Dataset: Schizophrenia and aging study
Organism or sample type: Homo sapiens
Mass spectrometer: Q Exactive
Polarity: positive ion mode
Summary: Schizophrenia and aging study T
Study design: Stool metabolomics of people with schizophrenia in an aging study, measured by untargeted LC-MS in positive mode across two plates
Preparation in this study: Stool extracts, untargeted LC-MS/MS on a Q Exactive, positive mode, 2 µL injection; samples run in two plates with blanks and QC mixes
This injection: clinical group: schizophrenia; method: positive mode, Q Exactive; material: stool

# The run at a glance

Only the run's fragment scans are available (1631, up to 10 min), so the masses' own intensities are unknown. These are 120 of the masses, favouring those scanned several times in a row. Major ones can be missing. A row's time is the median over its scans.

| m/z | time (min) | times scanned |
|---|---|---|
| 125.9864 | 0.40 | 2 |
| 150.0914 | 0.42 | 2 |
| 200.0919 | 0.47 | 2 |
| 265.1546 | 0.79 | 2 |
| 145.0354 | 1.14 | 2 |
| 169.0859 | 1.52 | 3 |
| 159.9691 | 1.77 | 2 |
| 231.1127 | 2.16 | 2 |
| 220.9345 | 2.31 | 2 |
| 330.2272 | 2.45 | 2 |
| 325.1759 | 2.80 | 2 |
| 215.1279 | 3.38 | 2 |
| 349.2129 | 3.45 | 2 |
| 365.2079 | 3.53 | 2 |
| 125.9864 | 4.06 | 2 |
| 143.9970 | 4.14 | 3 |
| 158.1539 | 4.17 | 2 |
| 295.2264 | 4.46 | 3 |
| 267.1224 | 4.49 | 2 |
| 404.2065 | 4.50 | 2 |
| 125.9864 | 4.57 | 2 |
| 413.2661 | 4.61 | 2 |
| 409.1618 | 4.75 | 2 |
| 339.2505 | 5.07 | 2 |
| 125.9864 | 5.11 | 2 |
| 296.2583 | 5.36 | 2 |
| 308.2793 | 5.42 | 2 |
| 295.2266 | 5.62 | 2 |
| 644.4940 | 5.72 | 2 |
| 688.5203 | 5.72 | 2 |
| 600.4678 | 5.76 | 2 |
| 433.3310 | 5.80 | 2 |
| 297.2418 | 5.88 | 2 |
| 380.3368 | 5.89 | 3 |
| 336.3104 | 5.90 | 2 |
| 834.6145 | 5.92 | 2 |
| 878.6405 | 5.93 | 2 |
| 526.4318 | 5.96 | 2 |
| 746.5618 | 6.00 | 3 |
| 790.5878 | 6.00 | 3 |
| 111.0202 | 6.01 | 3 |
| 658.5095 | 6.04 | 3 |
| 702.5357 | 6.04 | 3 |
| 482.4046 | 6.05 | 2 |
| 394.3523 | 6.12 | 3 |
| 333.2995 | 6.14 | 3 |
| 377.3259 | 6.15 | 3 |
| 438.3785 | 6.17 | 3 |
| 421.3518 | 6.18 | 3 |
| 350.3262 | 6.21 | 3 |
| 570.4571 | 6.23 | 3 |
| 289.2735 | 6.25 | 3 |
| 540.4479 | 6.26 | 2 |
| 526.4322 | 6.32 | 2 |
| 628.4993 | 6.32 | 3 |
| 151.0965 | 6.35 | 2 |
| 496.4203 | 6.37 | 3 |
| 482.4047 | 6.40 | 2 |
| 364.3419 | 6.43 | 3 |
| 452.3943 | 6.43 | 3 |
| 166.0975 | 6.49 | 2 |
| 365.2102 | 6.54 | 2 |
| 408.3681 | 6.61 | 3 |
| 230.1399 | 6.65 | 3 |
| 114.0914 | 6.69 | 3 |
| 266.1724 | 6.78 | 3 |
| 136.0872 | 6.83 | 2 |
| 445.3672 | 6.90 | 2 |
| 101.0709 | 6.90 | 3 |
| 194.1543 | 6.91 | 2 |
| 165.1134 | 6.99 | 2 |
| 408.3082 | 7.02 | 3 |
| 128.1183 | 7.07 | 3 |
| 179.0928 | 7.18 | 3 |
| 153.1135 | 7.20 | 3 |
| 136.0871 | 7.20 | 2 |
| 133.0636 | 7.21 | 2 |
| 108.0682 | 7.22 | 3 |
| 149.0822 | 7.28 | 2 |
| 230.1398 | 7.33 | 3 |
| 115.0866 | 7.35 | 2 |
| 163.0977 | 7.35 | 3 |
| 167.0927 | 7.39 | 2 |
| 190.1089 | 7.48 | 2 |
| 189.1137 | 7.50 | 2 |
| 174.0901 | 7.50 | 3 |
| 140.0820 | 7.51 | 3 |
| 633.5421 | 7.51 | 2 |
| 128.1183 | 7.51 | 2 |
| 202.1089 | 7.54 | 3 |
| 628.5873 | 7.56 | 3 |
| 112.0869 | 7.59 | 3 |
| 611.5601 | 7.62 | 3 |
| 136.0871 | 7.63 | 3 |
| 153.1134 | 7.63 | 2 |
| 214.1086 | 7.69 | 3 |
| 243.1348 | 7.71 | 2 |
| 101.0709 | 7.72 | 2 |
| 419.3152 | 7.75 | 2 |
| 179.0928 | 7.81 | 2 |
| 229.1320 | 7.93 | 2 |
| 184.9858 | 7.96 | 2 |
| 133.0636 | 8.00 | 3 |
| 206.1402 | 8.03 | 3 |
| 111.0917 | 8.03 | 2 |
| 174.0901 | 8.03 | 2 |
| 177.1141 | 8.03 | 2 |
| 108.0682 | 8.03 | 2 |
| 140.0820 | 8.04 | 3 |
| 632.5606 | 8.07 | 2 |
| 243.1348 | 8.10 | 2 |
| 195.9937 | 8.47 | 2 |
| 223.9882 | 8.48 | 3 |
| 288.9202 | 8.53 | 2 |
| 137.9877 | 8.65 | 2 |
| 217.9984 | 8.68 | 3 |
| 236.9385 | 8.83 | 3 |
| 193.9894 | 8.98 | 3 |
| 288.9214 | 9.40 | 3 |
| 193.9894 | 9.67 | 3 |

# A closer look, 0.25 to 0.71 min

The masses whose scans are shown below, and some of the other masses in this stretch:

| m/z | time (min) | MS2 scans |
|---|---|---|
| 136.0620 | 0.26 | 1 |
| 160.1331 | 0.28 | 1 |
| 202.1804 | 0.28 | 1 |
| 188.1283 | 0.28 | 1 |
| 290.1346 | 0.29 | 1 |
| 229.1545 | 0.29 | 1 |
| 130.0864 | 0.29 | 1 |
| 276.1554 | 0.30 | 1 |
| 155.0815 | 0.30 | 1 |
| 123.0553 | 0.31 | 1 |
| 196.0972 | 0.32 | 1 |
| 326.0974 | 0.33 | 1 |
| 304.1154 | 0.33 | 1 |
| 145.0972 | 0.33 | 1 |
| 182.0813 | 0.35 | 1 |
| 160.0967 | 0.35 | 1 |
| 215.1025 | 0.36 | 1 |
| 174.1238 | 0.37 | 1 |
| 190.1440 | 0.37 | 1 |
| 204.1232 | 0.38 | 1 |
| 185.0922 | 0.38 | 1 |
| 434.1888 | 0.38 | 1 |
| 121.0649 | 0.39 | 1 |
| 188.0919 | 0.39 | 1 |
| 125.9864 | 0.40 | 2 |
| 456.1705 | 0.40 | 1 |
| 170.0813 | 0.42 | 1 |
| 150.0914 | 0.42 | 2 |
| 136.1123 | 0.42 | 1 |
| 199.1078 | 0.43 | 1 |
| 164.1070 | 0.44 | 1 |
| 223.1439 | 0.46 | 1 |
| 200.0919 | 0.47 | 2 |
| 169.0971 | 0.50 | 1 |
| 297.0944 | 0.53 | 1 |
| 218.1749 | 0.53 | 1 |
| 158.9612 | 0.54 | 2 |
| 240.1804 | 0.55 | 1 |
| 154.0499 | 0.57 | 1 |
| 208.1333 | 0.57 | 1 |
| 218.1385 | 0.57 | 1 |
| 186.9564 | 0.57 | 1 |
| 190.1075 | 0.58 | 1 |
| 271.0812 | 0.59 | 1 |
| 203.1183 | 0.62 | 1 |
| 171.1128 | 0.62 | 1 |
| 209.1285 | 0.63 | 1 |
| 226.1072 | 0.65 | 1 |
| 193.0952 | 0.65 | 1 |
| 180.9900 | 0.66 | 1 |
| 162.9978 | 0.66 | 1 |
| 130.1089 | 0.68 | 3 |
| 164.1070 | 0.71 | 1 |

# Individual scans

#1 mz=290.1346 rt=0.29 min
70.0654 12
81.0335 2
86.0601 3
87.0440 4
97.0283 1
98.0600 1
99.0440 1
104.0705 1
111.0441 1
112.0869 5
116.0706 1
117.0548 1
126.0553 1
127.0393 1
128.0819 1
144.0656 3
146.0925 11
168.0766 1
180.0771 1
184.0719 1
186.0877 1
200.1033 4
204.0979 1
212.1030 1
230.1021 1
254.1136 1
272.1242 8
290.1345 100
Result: Fragments: 272.1242 C11H18N3O5+, 146.0925 C5H12N3O2+, 70.0654 C4H8N+. Tentative composition C11H20N3O6+. Confidence 0.77.

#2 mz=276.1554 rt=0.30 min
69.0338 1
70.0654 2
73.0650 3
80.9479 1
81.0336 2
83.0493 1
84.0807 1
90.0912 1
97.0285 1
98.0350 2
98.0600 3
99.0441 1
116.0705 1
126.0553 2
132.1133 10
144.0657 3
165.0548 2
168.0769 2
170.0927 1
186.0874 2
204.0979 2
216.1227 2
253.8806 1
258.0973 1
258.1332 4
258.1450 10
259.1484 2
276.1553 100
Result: Mass differences fit H2O to 258.1450. Assigned product ions: 258.1450 C11H20N3O4+, 144.0657 C6H10NO3+, 132.1133 C5H14N3O+, 98.0600 C5H8NO+. Tentative composition C11H22N3O5+. Confidence 0.63.

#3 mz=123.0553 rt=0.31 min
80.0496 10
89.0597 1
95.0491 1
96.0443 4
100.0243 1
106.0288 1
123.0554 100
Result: Assigned ions: 106.0288 C6H4NO+, 96.0443 C5H6NO+, 80.0496 C5H6N+. Composition C6H7N2O+; not identified further. Confidence 1.00. Class: Pyridines and derivatives.

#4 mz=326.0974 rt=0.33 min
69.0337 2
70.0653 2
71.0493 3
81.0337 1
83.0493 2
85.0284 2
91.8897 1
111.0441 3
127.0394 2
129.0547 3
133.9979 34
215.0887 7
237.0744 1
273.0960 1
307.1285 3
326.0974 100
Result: Low-mass fragments fit 129.0547 C6H9O3+, 111.0441 C6H7O2+, 85.0284 C4H5O2+, 71.0493 C4H7O+, 69.0337 C4H5O+. Tentative formulas, best first: C9H22NNaO8P+ 0.28. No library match.

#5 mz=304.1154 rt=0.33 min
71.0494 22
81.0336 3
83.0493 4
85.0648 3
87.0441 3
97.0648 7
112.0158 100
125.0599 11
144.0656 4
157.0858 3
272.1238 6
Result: Low-mass fragments fit 125.0599 C7H9O2+, 97.0648 C6H9O+, 71.0494 C4H7O+. Tentative formulas, best first: C9H23NO8P+ 0.11. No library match.

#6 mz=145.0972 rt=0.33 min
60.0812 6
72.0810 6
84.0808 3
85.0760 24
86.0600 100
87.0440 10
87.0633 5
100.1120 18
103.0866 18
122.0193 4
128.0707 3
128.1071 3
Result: Fragments: 103.0866 C4H11N2O+, 87.0440 C4H7O2+, 86.0600 C4H8NO+, 85.0760 C4H9N2+, 72.0810 C4H10N+, 60.0812 C3H10N+. Composition C6H13N2O2+; not identified further. Confidence 1.00. Class: Carboxylic acids and derivatives.

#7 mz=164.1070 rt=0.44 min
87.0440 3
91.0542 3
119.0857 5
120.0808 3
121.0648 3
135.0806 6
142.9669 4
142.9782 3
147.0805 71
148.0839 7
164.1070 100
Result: Fragment formulas: 147.0805 C10H11O+, 135.0806 C9H11O+, 119.0857 C9H11+. Composition C10H14NO+; not identified further. Confidence 1.00. Class: Tetrahydroisoquinolines.

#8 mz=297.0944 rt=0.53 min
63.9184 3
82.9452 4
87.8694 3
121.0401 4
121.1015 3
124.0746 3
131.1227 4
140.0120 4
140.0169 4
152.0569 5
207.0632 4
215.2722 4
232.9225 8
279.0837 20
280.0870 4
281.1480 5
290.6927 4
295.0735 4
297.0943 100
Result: Mass differences fit H2O to 279.0837. Tentative composition C12H18NaO7+. Another ion of the same compound would help confirm this.

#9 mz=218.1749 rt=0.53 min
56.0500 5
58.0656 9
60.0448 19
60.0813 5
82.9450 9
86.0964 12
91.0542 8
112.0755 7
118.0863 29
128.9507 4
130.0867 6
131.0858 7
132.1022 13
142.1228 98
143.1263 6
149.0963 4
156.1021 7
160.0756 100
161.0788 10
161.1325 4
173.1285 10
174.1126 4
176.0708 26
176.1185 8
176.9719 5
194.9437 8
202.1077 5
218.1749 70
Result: Fragments: 142.1228 C8H16NO+, 132.1022 C6H14NO2+, 118.0863 C5H12NO2+, 60.0448 C2H6NO+. Likely formula C11H23NO3 ([M+H]+, ion C11H24NO3+). Confidence 0.80.

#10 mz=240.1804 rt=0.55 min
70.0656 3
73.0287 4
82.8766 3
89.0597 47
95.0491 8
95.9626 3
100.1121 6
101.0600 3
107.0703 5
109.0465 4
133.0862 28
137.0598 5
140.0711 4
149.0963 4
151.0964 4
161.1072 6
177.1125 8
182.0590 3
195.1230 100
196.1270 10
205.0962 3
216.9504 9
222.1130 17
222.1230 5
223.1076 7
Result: Mass differences fit C2H7N to 195.1230. Peaks explained: 195.1230 C8H19O5+, 89.0597 C4H9O2+. Tentative composition C10H26NO5+. Confidence 0.60.
Possible structures for C10H22O5 [M+NH4]+ (probability):
  0.11 3,6,9,12-Tetraoxatetradecan-1-ol, CCOCCOCCOCCOCCO
  0.89 none of these

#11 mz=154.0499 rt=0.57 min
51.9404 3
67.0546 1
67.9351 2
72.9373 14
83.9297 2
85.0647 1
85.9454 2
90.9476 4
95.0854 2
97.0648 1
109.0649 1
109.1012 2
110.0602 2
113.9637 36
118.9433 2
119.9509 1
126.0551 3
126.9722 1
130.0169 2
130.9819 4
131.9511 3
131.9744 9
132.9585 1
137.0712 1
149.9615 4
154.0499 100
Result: Composition C7H8NO3+; not identified further. A better scan would help confirm this.

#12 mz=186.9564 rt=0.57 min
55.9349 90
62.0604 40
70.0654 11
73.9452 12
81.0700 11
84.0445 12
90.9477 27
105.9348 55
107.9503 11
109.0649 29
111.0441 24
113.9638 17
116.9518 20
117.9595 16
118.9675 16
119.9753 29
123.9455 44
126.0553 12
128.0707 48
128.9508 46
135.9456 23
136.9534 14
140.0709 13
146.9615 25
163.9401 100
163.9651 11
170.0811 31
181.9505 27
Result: Likely inorganic or metal-containing ion. Confidence 0.80.

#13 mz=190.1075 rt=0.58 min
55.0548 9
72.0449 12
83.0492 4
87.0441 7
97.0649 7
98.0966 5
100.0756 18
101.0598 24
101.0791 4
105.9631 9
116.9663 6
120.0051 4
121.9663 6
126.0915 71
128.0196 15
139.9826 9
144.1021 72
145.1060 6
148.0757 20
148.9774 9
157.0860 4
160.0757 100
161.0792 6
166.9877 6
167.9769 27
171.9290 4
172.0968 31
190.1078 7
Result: Mass differences fit H2O to 172.0968, CH2O2 to 144.1021, CH2O2 + H2O to 126.0915. Fragments: 144.1021 C7H14NO2+, 126.0915 C7H12NO+. Composition C8H16NO4+; not identified further. Confidence 0.99. Class: Carboxylic acids and derivatives.

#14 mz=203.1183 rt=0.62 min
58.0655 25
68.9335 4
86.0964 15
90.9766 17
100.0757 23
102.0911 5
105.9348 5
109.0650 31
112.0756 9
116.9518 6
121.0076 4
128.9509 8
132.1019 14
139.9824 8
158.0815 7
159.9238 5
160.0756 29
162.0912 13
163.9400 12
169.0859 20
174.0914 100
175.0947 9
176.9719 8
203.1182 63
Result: Tentative composition C12H15N2O+. A better scan would help confirm this. Confidence 0.72.

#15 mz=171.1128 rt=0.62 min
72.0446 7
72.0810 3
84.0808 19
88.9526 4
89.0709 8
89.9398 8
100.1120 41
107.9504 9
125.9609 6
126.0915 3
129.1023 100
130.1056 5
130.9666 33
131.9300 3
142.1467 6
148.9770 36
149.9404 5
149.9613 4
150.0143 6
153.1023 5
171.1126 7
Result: Mass differences fit C2H2O to 129.1023. Likely formula C8H14N2O2 ([M+H]+, ion C8H15N2O2+). Confidence 0.86.

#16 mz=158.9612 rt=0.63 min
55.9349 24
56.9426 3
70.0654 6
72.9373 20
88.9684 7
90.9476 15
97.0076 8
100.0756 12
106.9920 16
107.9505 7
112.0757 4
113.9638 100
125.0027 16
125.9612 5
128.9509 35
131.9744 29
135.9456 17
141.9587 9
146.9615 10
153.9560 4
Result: Likely inorganic or metal-containing ion. Confidence 0.80.

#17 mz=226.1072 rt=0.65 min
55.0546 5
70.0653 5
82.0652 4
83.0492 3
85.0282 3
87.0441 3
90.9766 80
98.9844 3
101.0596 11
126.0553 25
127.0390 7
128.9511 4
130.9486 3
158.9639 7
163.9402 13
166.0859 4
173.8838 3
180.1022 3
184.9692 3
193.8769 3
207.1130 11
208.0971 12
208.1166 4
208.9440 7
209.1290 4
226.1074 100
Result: Mass differences fit H2O to 208.0971. Tentative composition C11H16NO4+. A better scan would help confirm this.

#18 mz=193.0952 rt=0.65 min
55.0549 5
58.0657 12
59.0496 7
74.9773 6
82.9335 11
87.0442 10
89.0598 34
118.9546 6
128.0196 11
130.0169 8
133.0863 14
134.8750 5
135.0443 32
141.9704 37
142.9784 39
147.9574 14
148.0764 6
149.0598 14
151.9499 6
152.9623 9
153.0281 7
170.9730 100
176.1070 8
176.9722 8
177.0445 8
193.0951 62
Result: Elutes with scan 15, and together they fit one molecule, C8H14N2O2, as [M+H]+ there and [M+Na]+ here. So this ion is probably C8H14N2NaO2+.

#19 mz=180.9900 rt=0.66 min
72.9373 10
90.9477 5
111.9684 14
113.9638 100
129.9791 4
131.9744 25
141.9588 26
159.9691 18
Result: Likely inorganic or metal-containing ion. Confidence 0.80.

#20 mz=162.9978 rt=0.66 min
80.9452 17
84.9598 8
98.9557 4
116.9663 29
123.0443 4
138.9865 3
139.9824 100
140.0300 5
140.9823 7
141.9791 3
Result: Likely inorganic or metal-containing ion. Confidence 0.80.

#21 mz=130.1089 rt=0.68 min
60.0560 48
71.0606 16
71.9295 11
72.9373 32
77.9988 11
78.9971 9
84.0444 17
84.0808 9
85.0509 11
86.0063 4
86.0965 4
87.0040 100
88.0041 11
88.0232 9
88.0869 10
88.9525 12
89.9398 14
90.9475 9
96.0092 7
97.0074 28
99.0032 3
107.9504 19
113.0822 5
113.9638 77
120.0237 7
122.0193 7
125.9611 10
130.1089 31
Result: Mass differences fit C2H7N to 85.0509. Fragment formulas: 88.0869 C3H10N3+, 71.0606 C3H7N2+. Likely formula C4H11N5 ([M+H]+, ion C4H12N5+). Some main peaks are unassigned, so the spectrum may be mixed.

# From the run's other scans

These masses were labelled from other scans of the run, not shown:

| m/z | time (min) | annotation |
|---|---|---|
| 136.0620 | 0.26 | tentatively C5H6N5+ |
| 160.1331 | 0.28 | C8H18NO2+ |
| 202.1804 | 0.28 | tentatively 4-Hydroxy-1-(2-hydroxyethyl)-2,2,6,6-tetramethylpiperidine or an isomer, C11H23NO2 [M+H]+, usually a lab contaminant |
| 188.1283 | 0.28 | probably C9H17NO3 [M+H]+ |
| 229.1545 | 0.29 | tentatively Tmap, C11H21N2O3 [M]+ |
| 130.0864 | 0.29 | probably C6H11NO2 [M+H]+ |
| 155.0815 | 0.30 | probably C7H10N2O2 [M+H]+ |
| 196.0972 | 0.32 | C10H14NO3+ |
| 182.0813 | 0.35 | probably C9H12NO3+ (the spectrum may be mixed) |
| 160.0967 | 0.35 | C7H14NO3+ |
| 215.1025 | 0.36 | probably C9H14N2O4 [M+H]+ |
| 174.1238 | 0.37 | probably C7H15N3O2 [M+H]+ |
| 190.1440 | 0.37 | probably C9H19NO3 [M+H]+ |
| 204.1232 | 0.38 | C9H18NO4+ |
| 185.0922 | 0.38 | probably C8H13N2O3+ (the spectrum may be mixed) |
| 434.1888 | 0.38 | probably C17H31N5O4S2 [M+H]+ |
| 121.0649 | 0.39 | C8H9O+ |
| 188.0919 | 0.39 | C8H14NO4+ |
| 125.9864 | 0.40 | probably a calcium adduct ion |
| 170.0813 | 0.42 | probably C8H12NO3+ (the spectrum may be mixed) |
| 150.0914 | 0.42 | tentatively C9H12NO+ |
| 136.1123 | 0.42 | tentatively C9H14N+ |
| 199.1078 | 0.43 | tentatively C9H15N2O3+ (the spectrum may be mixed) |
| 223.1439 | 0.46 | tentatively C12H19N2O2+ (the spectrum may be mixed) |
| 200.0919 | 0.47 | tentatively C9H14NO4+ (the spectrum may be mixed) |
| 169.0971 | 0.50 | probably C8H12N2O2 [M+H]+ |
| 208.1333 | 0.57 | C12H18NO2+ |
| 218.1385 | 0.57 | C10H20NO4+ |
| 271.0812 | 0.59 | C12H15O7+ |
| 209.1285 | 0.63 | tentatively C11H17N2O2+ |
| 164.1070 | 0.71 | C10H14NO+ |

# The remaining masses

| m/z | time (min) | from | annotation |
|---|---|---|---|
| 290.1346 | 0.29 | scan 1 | tentatively C11H20N3O6+ |
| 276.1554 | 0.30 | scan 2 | tentatively C11H22N3O5+ |
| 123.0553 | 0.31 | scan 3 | C6H7N2O+ |
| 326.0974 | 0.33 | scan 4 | unassigned |
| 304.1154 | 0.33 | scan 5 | unassigned |
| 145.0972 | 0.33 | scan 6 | C6H13N2O2+ |
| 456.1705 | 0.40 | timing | probably [M+Na]+ of the molecule that gives 434.1888 (C17H31N5O4S2) |
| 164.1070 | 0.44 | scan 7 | C10H14NO+ |
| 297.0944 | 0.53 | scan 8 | tentatively C12H18NaO7+ |
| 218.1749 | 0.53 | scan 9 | probably C11H23NO3 [M+H]+ |
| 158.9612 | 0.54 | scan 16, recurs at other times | probably an inorganic or metal-containing ion (perhaps background, or a peak's tail) |
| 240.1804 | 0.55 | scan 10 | tentatively C10H26NO5+ |
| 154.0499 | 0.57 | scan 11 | probably C7H8NO3+ |
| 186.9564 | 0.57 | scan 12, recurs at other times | probably an inorganic or metal-containing ion (perhaps background, or a peak's tail) |
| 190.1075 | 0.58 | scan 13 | C8H16NO4+ |
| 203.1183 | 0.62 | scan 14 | tentatively C12H15N2O+ |
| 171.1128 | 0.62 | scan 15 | probably C8H14N2O2 [M+H]+ |
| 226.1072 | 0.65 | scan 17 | tentatively C11H16NO4+ |
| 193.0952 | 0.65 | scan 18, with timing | probably [M+Na]+ of the molecule that gives 171.1128 (C8H14N2O2) |
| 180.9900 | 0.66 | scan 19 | probably an inorganic or metal-containing ion |
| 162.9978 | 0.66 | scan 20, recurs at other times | probably an inorganic or metal-containing ion (perhaps background, or a peak's tail) |
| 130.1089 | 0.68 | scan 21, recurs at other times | probably C4H11N5 [M+H]+ (the spectrum may be mixed) (perhaps background, or a peak's tail) |

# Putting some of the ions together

- At 0.38 min, 2 masses probably come from one molecule, C17H31N5O4S2: 434.1888 [M+H]+ and 456.1705 [M+Na]+.
- At 0.62 min, 2 masses probably come from one molecule, C8H14N2O2: 171.1128 [M+H]+ and 193.0952 [M+Na]+.